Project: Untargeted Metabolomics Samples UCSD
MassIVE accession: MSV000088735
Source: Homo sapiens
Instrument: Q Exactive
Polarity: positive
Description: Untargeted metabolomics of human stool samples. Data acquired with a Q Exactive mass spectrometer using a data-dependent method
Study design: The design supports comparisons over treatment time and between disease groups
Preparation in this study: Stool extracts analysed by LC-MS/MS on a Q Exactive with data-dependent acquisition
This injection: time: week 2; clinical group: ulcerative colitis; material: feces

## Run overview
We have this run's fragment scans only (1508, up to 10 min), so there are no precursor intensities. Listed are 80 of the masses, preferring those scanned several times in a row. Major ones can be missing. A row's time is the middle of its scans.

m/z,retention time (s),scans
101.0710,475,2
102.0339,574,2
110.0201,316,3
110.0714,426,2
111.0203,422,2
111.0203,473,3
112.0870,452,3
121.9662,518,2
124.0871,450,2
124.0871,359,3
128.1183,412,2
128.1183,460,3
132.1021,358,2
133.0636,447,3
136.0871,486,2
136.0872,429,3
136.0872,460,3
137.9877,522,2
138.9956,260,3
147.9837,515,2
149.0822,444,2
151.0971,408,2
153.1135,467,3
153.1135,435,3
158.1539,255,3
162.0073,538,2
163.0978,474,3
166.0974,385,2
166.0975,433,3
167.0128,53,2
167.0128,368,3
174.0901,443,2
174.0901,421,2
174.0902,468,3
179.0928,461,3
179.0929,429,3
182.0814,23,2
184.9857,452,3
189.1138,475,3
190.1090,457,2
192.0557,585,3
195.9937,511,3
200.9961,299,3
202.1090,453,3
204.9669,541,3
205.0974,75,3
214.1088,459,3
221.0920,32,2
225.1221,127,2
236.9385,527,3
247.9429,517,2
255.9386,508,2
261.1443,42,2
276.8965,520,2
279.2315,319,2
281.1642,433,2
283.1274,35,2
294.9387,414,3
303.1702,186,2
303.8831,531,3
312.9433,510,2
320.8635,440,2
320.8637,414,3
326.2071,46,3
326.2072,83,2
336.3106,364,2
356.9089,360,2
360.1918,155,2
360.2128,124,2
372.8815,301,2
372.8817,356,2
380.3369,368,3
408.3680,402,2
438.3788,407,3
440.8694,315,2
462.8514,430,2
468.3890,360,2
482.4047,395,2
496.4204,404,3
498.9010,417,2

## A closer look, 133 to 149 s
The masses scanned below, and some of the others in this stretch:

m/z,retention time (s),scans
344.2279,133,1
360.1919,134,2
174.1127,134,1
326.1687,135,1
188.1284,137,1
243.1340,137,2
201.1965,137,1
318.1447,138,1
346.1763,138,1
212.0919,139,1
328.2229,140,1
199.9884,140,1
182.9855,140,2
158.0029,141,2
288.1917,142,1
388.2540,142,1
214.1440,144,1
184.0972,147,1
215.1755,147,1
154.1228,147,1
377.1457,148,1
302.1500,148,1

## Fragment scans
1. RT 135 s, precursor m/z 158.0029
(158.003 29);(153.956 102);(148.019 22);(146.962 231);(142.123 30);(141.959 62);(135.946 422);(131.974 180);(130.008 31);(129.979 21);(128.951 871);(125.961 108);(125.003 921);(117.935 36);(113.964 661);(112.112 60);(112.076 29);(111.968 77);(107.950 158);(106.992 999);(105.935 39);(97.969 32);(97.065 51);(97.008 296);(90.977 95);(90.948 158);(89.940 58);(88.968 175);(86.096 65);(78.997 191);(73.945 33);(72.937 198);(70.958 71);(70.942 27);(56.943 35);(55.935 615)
Probably not a sample metabolite as such: iron adduct ion, FeC5H10O2+. A better scan would help confirm this.

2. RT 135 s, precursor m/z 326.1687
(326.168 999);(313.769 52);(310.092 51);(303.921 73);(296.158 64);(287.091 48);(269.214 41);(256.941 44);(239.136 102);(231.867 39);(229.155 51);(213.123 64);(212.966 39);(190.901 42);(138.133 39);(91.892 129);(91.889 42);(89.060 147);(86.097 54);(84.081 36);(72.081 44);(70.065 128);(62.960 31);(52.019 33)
Composition C13H25N3NaO5+; not identified further. A better scan would help confirm this.

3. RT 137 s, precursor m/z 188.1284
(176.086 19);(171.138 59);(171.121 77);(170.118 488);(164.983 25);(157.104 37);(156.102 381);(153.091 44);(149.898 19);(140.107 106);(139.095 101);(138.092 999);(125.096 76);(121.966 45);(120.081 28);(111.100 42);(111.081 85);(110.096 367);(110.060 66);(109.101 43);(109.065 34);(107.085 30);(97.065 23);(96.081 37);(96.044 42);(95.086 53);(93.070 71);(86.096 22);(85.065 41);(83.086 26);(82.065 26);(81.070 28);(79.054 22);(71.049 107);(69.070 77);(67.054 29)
Likely formula C9H17NO3 ([M+H]+, ion C9H18NO3+).
Fragment ions:
69.070 = C5H9+
71.049 = C4H7O+
85.065 = C5H9O+
93.070 = C7H9+
95.086 = C7H11+ loss of C2H7NO3
96.044 = C5H6NO+
109.101 = C8H13+ loss of CH5NO3
110.060 = C6H8NO+
110.096 = C7H12N+ loss of C2H6O3
111.081 = C7H11O+ loss of C2H7NO2
125.096 = C8H13O+ loss of CH5NO2
138.092 = C8H12NO+
140.107 = C8H14NO+ loss of CH4O2
153.091 = C9H13O2+ loss of H2O + NH3
156.102 = C8H14NO2+ loss of CH4O
170.118 = C9H16NO2+ loss of H2O

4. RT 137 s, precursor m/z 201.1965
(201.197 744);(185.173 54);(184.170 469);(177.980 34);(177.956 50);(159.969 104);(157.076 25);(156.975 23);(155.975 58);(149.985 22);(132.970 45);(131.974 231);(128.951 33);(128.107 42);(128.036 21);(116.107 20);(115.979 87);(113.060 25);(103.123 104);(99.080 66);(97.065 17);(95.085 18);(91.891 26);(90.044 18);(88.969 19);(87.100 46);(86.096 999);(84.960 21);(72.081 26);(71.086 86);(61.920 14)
Likely formula C11H24N2O ([M+H]+, ion C11H25N2O+). A better scan would help confirm this.
Structure candidates for C11H24N2O [M+H]+, most likely first:
9% N-(5-aminopentyl)-4-methylpentanamide, CC(C)CCC(=O)NCCCCCN (in silico)
3% N-(5-aminopentyl)hexanamide, CCCCCC(=O)NCCCCCN (in silico)
88% other
Fragment ions:
71.086 = C5H11+
86.096 = C5H12N+
99.080 = C6H11O+
103.123 = C5H15N2+ loss of C6H10O
128.107 = C7H14NO+ loss of C4H11N
184.170 = C11H22NO+ loss of NH3
201.197 = precursor

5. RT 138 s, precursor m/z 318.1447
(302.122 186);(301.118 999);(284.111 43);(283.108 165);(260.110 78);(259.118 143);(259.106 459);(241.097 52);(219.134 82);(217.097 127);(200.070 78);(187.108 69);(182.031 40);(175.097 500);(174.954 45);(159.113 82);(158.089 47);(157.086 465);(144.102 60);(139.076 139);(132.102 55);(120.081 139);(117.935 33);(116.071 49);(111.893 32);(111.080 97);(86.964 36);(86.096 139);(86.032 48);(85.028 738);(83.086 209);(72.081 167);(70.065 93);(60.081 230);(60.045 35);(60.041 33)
Ion formula probably C16H20N3O4+.
Structure candidates for C16H16N2O4 [M+NH4]+, most likely first:
30% CC(=O)Nc1ccc(O)c(-c2cc(NC(C)=O)ccc2O)c1
8% CC(=O)Nc1cc(-c2ccc(O)c(NC(C)=O)c2)ccc1O
3% CC(=O)Nc1ccc(-c2ccc(NC(C)=O)c(O)c2)cc1O
59% other
Fragment ions:
60.081 = C3H10N+
70.065 = C4H8N+
72.081 = C4H10N+
83.086 = C6H11+
85.028 = C4H5O2+
86.096 = C5H12N+
111.080 = C7H11O+
116.071 = C5H10NO2+
120.081 = C8H10N+
132.102 = C6H14NO2+
139.076 = C8H11O2+
144.102 = C7H14NO2+
157.086 = C8H13O3+
159.113 = C7H15N2O2+
175.097 = C8H15O4+
187.108 = C8H15N2O3+
200.070 = C12H10NO2+
217.097 = C12H13N2O2+
241.097 = C14H13N2O2+ loss of C2H7NO2
283.108 = C16H15N2O3+ loss of H2O + NH3
301.118 = C16H17N2O4+ loss of NH3

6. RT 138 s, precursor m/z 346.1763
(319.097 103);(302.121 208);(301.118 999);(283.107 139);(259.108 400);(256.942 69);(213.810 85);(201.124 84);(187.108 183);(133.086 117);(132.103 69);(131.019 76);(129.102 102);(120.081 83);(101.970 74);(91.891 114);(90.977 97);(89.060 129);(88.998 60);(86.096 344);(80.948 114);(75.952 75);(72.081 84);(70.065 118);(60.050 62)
Ion formula probably C18H24N3O4+. A better scan would help confirm this.
Fragment ions:
70.065 = C4H8N+
72.081 = C4H10N+
86.096 = C5H12N+
120.081 = C8H10N+
129.102 = C6H13N2O+
132.103 = C6H14NO2+
187.108 = C8H15N2O3+
201.124 = C9H17N2O3+
259.108 = C14H15N2O3+ loss of C4H9NO
283.107 = C16H15N2O3+
301.118 = C16H17N2O4+ loss of C2H7N

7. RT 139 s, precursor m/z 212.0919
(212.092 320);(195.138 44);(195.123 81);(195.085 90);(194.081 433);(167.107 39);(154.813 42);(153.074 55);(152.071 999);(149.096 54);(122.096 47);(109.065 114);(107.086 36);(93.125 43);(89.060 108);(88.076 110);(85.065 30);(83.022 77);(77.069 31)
Likely formula C10H13NO4 ([M+H]+, ion C10H14NO4+).
Fragment ions:
88.076 = C4H10NO+
89.060 = C4H9O2+
109.065 = C7H9O+
122.096 = C8H12N+ loss of C2H2O4
152.071 = C8H10NO2+ loss of C2H4O2
194.081 = C10H12NO3+ loss of H2O
212.092 = precursor

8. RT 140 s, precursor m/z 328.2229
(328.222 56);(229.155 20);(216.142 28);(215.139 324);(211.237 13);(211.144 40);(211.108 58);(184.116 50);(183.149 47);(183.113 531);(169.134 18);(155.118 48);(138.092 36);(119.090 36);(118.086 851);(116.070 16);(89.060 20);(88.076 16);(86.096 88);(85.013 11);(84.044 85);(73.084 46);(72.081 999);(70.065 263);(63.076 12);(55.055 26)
Likely formula C16H29N3O4 ([M+H]+, ion C16H30N3O4+).
Fragment ions:
70.065 = C4H8N+
72.081 = C4H10N+
84.044 = C4H6NO+
86.096 = C5H12N+
118.086 = C5H12NO2+
155.118 = C8H15N2O+
183.113 = C9H15N2O2+
183.149 = C10H19N2O+
211.108 = C10H15N2O3+
211.144 = C11H19N2O2+
215.139 = C10H19N2O3+
328.222 = precursor

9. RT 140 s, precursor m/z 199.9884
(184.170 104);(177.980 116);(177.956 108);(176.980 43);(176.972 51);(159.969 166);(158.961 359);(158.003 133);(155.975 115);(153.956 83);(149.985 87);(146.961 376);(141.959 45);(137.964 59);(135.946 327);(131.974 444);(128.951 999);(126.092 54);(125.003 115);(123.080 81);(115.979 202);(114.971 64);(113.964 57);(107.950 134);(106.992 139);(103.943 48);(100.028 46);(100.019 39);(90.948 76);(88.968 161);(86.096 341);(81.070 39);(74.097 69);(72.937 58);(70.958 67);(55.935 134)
Reads as inorganic or metal-containing ion.

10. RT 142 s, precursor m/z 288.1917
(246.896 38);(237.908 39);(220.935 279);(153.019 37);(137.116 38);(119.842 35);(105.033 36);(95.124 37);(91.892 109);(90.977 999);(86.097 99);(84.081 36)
Composition C13H26N3O4+; not identified further. A better scan would help confirm this. Much of the strong signal is not assigned to this ion.

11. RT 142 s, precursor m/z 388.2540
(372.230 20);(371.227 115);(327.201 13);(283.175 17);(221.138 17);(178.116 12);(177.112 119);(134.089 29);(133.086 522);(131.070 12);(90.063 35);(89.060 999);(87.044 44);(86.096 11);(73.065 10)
[M+NH4]+ of C16H34O9: Octaethylene glycol, OCCOCCOCCOCCOCCOCCOCCOCCO. Likely class: Organooxygen compounds.
Structure candidates for C16H34O9 [M+NH4]+, most likely first:
90% Octaethylene glycol, OCCOCCOCCOCCOCCOCCOCCOCCO
10% other
Fragment ions:
87.044 = C4H7O2+
89.060 = C4H9O2+ (*CCOCCO)
133.086 = C6H13O3+ (*CCOCCOCCO)
177.112 = C8H17O4+ (*CCOCCOCCOCCO)
371.227 = C16H35O9+ loss of NH3

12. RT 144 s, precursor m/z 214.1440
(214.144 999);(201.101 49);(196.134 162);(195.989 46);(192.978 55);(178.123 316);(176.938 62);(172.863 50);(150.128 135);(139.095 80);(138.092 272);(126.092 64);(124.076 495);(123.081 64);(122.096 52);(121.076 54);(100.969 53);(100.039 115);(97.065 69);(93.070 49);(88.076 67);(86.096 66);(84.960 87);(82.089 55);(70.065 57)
Composition C11H20NO3+; not identified further.
Fragment ions:
70.065 = C4H8N+
86.096 = C5H12N+
88.076 = C4H10NO+
93.070 = C7H9+
97.065 = C6H9O+
100.039 = C4H6NO2+
122.096 = C8H12N+ loss of C3H8O3
123.081 = C8H11O+ loss of C3H9NO2
124.076 = C7H10NO+ loss of C4H10O2
126.092 = C7H12NO+ loss of C4H8O2
138.092 = C8H12NO+ loss of C3H8O2
150.128 = C10H16N+ loss of CH2O2 + H2O
178.123 = C11H16NO+ loss of 2 H2O
196.134 = C11H18NO2+ loss of H2O
214.144 = precursor

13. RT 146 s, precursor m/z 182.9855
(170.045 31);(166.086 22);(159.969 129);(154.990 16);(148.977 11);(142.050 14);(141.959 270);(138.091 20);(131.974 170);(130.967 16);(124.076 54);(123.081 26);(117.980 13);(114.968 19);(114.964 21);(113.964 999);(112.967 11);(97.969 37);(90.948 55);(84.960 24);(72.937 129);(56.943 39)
Reads as inorganic or metal-containing ion.

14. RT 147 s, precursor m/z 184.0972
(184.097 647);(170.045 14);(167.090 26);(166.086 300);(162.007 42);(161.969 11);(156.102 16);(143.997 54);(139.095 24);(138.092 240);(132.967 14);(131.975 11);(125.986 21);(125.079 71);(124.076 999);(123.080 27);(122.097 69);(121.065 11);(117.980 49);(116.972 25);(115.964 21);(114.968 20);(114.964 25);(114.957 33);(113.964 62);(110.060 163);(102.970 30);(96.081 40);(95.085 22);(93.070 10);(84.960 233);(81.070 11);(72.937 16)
Likely formula C9H13NO3 ([M+H]+, ion C9H14NO3+).
Structure candidates for C9H13NO3 [M+H]+, most likely first:
7% CC1(C)OC(=O)C2C(=O)NCCC21
4% O=C(O)CC12CCCN1C(=O)CC2 (in silico)
89% other
Fragment ions:
96.081 = C6H10N+ loss of C3H4O3
110.060 = C6H8NO+ loss of C3H6O2
122.097 = C8H12N+ loss of CH2O3
124.076 = C7H10NO+ loss of C2H4O2
138.092 = C8H12NO+ loss of CH2O2
166.086 = C9H12NO2+ loss of H2O
184.097 = precursor

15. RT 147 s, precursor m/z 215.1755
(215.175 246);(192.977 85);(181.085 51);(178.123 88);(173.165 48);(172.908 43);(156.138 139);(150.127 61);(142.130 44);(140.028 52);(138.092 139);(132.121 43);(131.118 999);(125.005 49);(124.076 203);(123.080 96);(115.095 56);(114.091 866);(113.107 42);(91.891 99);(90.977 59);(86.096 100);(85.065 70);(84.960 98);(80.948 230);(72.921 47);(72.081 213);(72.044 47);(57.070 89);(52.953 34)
Likely formula C11H22N2O2 ([M+H]+, ion C11H23N2O2+).
Structure candidates for C11H22N2O2 [M+H]+, most likely first:
7% N-(4-acetamidobutyl)pentanamide, CCCCC(=O)NCCCCNC(C)=O (in silico)
6% N-(4-acetamidobutyl)-3-methylbutanamide, CC(=O)NCCCCNC(=O)CC(C)C (in silico)
87% other
Fragment ions:
57.070 = C4H9+
72.044 = C3H6NO+
72.081 = C4H10N+
85.065 = C5H9O+
86.096 = C5H12N+
113.107 = C6H13N2+
114.091 = C6H12NO+
123.080 = C8H11O+
131.118 = C6H15N2O+ loss of C5H8O
138.092 = C8H12NO+
150.127 = C10H16N+
156.138 = C9H18NO+ loss of C2H5NO
173.165 = C9H21N2O+ loss of C2H2O
215.175 = precursor

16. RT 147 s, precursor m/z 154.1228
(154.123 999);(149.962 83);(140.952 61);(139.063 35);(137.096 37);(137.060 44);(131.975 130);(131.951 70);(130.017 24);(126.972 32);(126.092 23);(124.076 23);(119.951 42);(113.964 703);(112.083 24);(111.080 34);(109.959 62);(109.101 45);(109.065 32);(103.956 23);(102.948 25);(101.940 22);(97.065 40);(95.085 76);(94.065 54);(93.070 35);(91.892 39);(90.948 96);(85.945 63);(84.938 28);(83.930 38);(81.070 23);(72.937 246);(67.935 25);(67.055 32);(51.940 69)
Ion formula probably C9H16NO+. A better scan would help confirm this. Much of the strong signal is not assigned to this ion.

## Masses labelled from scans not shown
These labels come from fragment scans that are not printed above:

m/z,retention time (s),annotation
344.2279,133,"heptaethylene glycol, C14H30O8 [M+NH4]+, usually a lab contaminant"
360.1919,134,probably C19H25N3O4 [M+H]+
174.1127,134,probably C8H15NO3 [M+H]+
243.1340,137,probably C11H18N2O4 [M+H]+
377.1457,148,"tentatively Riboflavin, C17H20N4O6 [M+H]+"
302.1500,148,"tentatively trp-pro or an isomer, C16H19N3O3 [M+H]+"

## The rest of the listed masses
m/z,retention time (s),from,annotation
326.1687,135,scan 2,probably C13H25N3NaO5+
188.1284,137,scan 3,probably C9H17NO3 [M+H]+
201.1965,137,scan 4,probably C11H24N2O [M+H]+
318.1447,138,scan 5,tentatively C16H20N3O4+
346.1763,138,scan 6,tentatively C18H24N3O4+
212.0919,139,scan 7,probably C10H13NO4 [M+H]+
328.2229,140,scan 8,probably C16H29N3O4 [M+H]+
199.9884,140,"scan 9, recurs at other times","probably an inorganic or metal-containing ion (perhaps background, or a peak's tail)"
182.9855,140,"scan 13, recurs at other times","probably an inorganic or metal-containing ion (perhaps background, or a peak's tail)"
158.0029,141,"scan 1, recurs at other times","probably an iron adduct ion (perhaps background, or a peak's tail)"
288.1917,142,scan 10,probably C13H26N3O4+ (the spectrum may be mixed)
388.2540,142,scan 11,"Octaethylene glycol, C16H34O9 [M+NH4]+, usually a lab contaminant"
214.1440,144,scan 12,C11H20NO3+
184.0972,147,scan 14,probably C9H13NO3 [M+H]+
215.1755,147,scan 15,probably C11H22N2O2 [M+H]+
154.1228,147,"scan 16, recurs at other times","tentatively C9H16NO+ (the spectrum may be mixed) (perhaps background, or a peak's tail)"